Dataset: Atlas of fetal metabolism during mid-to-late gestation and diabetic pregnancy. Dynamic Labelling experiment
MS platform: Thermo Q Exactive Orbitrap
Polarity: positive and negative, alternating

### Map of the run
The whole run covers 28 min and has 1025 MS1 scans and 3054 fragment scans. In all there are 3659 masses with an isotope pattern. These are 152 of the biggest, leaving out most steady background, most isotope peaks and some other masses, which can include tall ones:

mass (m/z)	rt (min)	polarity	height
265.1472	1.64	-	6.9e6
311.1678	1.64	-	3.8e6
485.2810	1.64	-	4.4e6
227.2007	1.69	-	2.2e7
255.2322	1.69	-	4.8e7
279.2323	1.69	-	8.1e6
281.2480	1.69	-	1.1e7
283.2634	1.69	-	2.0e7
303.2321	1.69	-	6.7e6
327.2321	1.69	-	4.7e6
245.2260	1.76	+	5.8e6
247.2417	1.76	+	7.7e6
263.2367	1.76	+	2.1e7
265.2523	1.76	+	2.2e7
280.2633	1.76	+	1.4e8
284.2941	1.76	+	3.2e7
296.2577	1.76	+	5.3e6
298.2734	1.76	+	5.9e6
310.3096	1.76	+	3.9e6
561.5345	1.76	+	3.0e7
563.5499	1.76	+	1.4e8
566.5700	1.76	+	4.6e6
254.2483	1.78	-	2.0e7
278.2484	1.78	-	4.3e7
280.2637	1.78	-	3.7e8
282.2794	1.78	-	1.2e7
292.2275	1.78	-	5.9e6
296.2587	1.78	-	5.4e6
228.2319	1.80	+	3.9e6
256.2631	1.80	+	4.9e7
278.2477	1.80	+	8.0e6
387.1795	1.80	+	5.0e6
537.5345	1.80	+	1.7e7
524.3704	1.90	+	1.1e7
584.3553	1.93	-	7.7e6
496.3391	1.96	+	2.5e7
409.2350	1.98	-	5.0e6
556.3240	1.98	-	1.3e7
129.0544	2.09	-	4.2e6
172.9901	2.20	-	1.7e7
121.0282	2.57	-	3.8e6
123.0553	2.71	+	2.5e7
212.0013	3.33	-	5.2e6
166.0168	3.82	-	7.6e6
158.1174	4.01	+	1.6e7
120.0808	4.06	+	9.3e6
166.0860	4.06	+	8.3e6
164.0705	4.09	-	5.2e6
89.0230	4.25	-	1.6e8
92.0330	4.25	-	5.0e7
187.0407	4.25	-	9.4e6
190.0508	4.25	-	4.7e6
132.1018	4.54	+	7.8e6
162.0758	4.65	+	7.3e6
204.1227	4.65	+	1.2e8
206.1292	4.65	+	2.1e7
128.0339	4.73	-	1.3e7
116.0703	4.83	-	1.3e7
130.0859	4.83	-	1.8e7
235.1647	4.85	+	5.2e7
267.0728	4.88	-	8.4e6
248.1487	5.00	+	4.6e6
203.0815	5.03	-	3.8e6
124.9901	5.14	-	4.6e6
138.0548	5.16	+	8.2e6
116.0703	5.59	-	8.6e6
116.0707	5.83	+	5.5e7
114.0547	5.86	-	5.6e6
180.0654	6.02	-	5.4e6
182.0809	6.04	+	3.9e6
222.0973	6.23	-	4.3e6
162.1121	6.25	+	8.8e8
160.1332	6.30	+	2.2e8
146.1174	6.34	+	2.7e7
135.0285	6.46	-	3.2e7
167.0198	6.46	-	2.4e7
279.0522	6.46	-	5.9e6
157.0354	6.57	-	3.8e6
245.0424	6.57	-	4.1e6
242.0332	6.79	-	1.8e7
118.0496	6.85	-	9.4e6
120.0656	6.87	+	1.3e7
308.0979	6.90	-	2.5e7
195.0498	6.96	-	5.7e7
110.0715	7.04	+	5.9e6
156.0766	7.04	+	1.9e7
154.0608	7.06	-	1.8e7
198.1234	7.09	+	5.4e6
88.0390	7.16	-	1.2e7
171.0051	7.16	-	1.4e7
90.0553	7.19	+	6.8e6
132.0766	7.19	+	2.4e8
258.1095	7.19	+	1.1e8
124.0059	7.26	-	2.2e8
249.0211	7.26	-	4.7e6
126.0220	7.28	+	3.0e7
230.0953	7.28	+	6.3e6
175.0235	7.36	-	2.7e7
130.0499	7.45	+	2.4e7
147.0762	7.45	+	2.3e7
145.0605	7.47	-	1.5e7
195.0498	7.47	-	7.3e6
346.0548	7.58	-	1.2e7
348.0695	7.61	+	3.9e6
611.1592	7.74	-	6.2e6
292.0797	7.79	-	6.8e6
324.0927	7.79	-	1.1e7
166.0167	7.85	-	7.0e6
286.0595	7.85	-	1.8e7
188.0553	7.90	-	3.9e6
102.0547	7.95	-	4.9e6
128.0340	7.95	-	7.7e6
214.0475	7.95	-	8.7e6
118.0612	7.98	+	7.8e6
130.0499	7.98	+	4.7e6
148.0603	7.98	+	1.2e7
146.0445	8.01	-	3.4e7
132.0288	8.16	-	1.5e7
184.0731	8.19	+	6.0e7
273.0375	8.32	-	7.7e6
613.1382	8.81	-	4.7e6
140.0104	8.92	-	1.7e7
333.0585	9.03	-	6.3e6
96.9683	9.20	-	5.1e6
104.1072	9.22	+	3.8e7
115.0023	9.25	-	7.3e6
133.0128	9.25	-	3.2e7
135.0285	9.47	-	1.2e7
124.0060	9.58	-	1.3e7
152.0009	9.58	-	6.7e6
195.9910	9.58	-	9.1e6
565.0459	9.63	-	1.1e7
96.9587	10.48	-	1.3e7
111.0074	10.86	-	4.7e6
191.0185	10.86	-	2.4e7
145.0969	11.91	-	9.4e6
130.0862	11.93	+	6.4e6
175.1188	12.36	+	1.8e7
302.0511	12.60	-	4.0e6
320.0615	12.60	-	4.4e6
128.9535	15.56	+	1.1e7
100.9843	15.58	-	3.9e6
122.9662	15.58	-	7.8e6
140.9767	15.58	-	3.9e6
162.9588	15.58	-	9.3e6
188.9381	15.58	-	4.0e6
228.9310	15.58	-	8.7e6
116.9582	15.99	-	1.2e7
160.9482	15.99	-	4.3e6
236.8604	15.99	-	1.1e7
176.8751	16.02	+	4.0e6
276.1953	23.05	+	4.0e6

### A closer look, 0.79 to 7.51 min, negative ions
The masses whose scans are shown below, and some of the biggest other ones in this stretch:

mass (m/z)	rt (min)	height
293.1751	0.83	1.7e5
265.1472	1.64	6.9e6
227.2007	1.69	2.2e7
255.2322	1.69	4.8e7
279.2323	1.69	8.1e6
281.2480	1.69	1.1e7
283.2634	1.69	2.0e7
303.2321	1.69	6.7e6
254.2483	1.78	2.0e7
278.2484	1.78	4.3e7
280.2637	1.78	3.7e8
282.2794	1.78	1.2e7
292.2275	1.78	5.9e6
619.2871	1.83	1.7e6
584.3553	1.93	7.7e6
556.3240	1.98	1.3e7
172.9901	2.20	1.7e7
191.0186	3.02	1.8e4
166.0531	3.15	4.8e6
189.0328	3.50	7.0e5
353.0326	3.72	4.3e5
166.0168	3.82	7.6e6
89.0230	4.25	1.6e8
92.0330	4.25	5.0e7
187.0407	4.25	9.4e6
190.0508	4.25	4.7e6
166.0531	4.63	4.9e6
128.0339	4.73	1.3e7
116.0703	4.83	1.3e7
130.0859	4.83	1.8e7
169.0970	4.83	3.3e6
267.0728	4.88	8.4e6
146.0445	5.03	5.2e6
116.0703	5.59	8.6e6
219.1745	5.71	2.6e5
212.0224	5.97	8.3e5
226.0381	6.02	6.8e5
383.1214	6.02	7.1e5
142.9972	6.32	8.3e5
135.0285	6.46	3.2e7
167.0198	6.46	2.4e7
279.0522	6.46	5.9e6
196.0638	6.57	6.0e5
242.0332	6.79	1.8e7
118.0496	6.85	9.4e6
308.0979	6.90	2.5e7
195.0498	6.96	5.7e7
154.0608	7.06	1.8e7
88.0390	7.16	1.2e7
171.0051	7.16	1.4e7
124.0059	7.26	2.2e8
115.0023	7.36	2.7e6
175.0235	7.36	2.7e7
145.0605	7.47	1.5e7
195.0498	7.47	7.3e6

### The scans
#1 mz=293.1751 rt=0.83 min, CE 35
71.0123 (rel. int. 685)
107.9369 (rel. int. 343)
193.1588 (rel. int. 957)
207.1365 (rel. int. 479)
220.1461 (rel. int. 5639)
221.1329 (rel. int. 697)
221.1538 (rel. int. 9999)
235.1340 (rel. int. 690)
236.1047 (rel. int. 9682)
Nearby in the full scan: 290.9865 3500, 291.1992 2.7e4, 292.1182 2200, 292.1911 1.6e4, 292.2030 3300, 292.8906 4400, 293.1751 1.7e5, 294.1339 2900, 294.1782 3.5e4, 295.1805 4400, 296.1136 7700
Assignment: The ion is C17H25O4-.
Fragment ions: 193.1588 = C13H21O-; 220.1461 = C14H20O2-•; 221.1329 = C17H17-; 221.1538 = C14H21O2- loss of C3H4O2; 235.1340 = C14H19O3- loss of C3H6O; 236.1047 = C13H16O4-•

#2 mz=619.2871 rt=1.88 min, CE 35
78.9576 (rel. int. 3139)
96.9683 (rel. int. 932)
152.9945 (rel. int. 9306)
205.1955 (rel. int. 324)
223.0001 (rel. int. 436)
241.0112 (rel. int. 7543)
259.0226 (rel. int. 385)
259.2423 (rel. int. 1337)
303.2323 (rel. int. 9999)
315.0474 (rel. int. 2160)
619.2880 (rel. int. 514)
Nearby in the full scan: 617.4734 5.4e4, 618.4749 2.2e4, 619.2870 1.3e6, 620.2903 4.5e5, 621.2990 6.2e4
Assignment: lysophosphatidylinositol; LPI 20:4; C29H49O12P; [M-H]-.
Fragment ions: 223.0001 = C6H8O7P-; 241.0112 = C6H10O8P-; 259.2423 = C19H31-; 303.2323 = C20H31O2-; 315.0474 = C9H16O10P-; 619.2880 = C29H48O12P- precursor

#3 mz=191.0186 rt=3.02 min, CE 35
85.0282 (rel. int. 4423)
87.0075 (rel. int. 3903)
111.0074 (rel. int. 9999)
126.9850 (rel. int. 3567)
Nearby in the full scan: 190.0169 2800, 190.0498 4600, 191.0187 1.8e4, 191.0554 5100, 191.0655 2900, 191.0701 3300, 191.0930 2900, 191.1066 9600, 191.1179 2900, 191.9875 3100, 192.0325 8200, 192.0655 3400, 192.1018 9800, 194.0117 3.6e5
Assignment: The ion is C6H7O7-. The spectrum may be mixed.

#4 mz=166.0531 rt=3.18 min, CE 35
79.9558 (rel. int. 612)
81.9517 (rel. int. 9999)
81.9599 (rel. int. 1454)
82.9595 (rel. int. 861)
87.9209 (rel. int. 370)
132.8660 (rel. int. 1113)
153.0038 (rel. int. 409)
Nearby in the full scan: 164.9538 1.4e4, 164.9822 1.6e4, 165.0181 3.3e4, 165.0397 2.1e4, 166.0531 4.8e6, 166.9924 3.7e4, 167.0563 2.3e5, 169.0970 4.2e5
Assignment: Likely inorganic or metal-containing ion.

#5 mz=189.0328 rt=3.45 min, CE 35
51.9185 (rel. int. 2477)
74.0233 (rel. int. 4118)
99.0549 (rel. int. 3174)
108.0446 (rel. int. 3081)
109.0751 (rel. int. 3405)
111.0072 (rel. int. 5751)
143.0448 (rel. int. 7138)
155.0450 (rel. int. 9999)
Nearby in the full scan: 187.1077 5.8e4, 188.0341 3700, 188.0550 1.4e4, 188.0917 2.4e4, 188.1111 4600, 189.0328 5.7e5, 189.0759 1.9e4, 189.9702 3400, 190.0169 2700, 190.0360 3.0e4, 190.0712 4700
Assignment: The ion is C6H9N2O3S-. This scan alone may not settle the call.

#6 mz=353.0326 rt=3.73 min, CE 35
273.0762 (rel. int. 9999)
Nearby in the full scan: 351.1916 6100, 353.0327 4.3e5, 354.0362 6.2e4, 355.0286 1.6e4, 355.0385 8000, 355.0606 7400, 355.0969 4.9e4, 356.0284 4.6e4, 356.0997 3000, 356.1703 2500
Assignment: C15H13O8S-; most likely C15H14O8S as [M-H]-. No structure assigned.
Ranked candidates for C15H14O8S [M-H]-: CC(C(=O)c1c(O)cc(O)cc1O)c1ccc(OS(=O)(=O)O)cc1: 0.11; Dihydronaringenin-O-sulphate, O=C(CCc1ccc(OS(=O)(=O)O)cc1)c1c(O)cc(O)cc1O: 0.03; not listed: 0.86
Fragment ions: 273.0762 = C15H13O5- loss of SO3

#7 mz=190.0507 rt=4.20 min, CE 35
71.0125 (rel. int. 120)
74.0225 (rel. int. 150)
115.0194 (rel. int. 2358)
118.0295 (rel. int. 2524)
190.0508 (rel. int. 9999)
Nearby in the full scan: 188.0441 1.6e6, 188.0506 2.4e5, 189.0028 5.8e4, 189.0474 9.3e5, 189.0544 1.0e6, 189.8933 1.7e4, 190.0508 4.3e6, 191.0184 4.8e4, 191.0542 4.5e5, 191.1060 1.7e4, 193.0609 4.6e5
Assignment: C10H8NO3-; most likely C10H9NO3 as [M-H]-. No structure assigned.
Fragment ions: 118.0295 = C7H4NO- loss of C3H4O2; 190.0508 = C10H8NO3- precursor

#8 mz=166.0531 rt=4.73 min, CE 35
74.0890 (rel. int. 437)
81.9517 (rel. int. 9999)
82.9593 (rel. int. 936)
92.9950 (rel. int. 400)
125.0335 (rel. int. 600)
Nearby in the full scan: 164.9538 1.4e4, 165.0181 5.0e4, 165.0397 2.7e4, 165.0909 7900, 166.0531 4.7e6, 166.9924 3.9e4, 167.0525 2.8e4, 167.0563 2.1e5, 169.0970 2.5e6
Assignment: Likely inorganic or metal-containing ion. This scan alone may not settle the call.

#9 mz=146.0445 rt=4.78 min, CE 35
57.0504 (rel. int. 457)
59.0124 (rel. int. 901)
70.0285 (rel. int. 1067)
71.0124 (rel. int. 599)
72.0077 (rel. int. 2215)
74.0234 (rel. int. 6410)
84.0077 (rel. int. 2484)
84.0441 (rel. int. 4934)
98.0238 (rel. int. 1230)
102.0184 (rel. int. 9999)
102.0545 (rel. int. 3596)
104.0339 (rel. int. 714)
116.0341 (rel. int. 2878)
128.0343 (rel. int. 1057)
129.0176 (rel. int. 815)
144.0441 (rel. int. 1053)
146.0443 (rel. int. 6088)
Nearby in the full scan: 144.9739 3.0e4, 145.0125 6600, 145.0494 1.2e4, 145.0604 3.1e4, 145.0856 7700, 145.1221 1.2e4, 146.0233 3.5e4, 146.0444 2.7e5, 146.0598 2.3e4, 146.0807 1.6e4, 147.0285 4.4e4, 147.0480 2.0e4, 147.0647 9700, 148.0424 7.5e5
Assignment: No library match. No formula scored well. Precursor loses H2O to 128.0343, CH2O to 116.0341, CO2 to 102.0545.

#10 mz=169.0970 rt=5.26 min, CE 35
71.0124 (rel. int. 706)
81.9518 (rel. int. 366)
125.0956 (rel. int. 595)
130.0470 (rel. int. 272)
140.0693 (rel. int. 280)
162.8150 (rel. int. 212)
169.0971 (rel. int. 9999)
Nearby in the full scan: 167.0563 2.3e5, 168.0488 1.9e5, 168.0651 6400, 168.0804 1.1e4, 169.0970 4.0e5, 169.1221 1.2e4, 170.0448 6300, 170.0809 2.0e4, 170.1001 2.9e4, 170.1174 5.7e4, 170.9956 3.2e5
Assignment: Tentative composition C8H13N2O2-. The call may need more than this one scan.

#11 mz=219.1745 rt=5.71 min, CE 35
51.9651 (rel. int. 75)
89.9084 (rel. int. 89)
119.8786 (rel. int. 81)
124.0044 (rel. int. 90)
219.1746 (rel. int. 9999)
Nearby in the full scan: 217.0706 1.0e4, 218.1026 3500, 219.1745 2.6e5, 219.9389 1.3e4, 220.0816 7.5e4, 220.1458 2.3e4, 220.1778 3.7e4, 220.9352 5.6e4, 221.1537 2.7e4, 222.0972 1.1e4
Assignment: Tentative composition C15H23O-.

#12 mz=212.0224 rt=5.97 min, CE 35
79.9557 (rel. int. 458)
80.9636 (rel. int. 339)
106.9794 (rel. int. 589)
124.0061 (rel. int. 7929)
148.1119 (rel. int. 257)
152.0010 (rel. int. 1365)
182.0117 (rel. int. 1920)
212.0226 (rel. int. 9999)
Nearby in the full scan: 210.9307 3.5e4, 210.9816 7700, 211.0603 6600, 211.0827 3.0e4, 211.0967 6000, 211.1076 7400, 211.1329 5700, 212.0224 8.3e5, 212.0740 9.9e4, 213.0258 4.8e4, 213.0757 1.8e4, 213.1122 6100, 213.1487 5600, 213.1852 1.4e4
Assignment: The ion is C5H10NO6S-.

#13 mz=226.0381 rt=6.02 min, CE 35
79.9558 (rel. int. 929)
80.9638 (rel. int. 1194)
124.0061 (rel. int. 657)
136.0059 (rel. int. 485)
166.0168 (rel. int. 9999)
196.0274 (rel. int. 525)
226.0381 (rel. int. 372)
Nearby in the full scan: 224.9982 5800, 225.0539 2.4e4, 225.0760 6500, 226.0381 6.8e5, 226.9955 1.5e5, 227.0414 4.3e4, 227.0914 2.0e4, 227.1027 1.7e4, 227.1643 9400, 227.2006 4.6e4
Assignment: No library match. Candidate ion formulas, none certain: C8H9N3O3P-, score 0.20. Precursor loses C2H4O2 to 166.0168.

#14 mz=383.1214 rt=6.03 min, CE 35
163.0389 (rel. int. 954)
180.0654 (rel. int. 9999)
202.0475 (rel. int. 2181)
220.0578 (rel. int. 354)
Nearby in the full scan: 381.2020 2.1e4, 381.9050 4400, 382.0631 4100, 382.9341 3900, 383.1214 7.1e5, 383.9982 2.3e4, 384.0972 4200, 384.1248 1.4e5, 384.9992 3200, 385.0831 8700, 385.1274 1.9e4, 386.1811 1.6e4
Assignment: [2M+Na-2H]-, C9H11NO3, NC(Cc1ccc(O)cc1)C(=O)O, Tyrosine [level 2]. Class: Carboxylic acids and derivatives.
Fragment ions: 202.0475 = C9H9NNaO3-

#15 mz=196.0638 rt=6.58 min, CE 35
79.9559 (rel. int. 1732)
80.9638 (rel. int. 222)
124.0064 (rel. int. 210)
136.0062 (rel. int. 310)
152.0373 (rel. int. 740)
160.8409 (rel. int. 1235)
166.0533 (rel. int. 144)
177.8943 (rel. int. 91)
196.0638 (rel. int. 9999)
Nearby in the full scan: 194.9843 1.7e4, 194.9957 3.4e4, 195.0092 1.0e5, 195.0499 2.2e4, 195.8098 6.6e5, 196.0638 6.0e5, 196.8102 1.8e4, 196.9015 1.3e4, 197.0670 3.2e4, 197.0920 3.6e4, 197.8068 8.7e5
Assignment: Tentative composition C6H14NO4S-. The call may need more than this one scan. The spectrum may be mixed.

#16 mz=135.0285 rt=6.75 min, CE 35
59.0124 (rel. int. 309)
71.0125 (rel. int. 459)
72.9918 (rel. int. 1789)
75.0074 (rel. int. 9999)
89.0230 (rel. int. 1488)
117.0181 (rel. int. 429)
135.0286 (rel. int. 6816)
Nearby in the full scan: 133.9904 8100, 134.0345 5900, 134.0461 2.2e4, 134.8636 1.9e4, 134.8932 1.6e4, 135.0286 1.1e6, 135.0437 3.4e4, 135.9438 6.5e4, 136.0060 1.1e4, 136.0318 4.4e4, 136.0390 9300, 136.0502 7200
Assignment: The ion is C4H7O5-.

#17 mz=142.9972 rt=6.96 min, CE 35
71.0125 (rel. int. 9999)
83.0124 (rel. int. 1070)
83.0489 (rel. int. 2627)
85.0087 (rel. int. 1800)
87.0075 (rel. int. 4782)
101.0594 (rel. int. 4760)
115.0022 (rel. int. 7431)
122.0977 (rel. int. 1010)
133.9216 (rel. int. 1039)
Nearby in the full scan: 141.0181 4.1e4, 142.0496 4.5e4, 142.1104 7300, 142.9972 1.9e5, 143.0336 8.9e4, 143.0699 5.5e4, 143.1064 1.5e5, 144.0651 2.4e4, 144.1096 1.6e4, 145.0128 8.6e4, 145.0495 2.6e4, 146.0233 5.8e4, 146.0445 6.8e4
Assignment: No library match. No formula scored well. Precursor loses CO to 115.0022. The spectrum may be mixed.

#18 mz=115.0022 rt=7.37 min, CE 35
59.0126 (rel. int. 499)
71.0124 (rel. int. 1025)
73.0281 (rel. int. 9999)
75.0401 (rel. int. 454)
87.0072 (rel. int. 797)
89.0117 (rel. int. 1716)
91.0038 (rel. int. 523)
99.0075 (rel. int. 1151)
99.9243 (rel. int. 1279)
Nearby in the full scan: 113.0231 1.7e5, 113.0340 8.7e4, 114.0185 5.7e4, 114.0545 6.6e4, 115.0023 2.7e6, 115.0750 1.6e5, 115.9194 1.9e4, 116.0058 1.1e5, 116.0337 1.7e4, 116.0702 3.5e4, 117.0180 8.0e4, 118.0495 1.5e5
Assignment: Tentative composition C4H3O4-. Much of the strong signal is not assigned to this ion.

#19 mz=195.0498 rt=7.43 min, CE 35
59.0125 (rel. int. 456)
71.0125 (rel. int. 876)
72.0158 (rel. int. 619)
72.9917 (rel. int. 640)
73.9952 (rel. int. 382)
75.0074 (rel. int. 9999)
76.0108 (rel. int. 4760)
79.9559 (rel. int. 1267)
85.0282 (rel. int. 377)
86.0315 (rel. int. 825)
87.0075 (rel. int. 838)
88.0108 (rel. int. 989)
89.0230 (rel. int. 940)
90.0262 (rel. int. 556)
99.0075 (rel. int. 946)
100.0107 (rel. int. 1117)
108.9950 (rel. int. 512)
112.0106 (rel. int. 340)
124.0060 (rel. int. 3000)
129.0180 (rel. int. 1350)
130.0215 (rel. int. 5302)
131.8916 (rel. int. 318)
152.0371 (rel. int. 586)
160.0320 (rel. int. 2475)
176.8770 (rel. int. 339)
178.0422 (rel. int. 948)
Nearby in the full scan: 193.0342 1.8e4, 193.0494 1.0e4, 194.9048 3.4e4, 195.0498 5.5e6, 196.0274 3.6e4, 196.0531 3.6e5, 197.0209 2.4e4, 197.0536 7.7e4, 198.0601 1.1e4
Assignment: The ion is C6H11O7-. Much of the strong signal is not assigned to this ion.

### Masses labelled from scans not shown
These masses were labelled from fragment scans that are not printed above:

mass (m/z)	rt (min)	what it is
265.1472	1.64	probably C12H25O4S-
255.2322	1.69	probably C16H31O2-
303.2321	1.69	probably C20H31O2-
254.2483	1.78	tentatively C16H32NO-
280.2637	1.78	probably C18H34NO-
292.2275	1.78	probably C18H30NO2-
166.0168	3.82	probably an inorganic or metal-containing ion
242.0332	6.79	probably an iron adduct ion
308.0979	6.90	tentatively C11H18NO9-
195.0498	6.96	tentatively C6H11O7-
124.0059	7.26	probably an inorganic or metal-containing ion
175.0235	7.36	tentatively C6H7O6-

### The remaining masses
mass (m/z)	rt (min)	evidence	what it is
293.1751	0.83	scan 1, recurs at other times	C17H25O4- (perhaps background, or a peak's tail)
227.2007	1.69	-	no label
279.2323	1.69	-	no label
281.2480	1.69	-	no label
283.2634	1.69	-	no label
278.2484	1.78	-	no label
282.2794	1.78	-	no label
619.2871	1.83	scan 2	LPI 20:4, C29H49O12P [M-H]-
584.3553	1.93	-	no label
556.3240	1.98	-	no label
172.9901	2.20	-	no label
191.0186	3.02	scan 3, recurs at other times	probably C6H7O7- (the spectrum may be mixed) (perhaps background, or a peak's tail)
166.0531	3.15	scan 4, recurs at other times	probably an inorganic or metal-containing ion (perhaps background, or a peak's tail)
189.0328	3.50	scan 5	probably C6H9N2O3S-
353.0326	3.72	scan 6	probably C15H14O8S [M-H]-
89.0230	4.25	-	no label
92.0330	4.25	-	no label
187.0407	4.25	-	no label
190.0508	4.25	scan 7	probably C10H9NO3 [M-H]-
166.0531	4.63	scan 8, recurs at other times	probably an inorganic or metal-containing ion (perhaps background, or a peak's tail)
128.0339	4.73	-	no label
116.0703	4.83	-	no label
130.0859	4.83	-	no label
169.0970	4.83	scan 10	tentatively C8H13N2O2-
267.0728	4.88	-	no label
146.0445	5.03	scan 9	no label
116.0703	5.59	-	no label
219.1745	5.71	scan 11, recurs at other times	tentatively C15H23O- (perhaps background, or a peak's tail)
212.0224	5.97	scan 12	probably C5H10NO6S-
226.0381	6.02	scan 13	no label
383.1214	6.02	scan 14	putatively Tyrosine, C9H11NO3 [2M+Na-2H]-
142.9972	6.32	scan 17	no label
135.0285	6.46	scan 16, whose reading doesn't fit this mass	no label
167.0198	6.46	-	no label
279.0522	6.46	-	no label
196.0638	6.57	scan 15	tentatively C6H14NO4S- (the spectrum may be mixed)
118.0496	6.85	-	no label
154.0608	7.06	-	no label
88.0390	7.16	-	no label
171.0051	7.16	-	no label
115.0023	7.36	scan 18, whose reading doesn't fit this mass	no label
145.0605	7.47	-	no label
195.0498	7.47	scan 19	probably C6H11O7- (the spectrum may be mixed)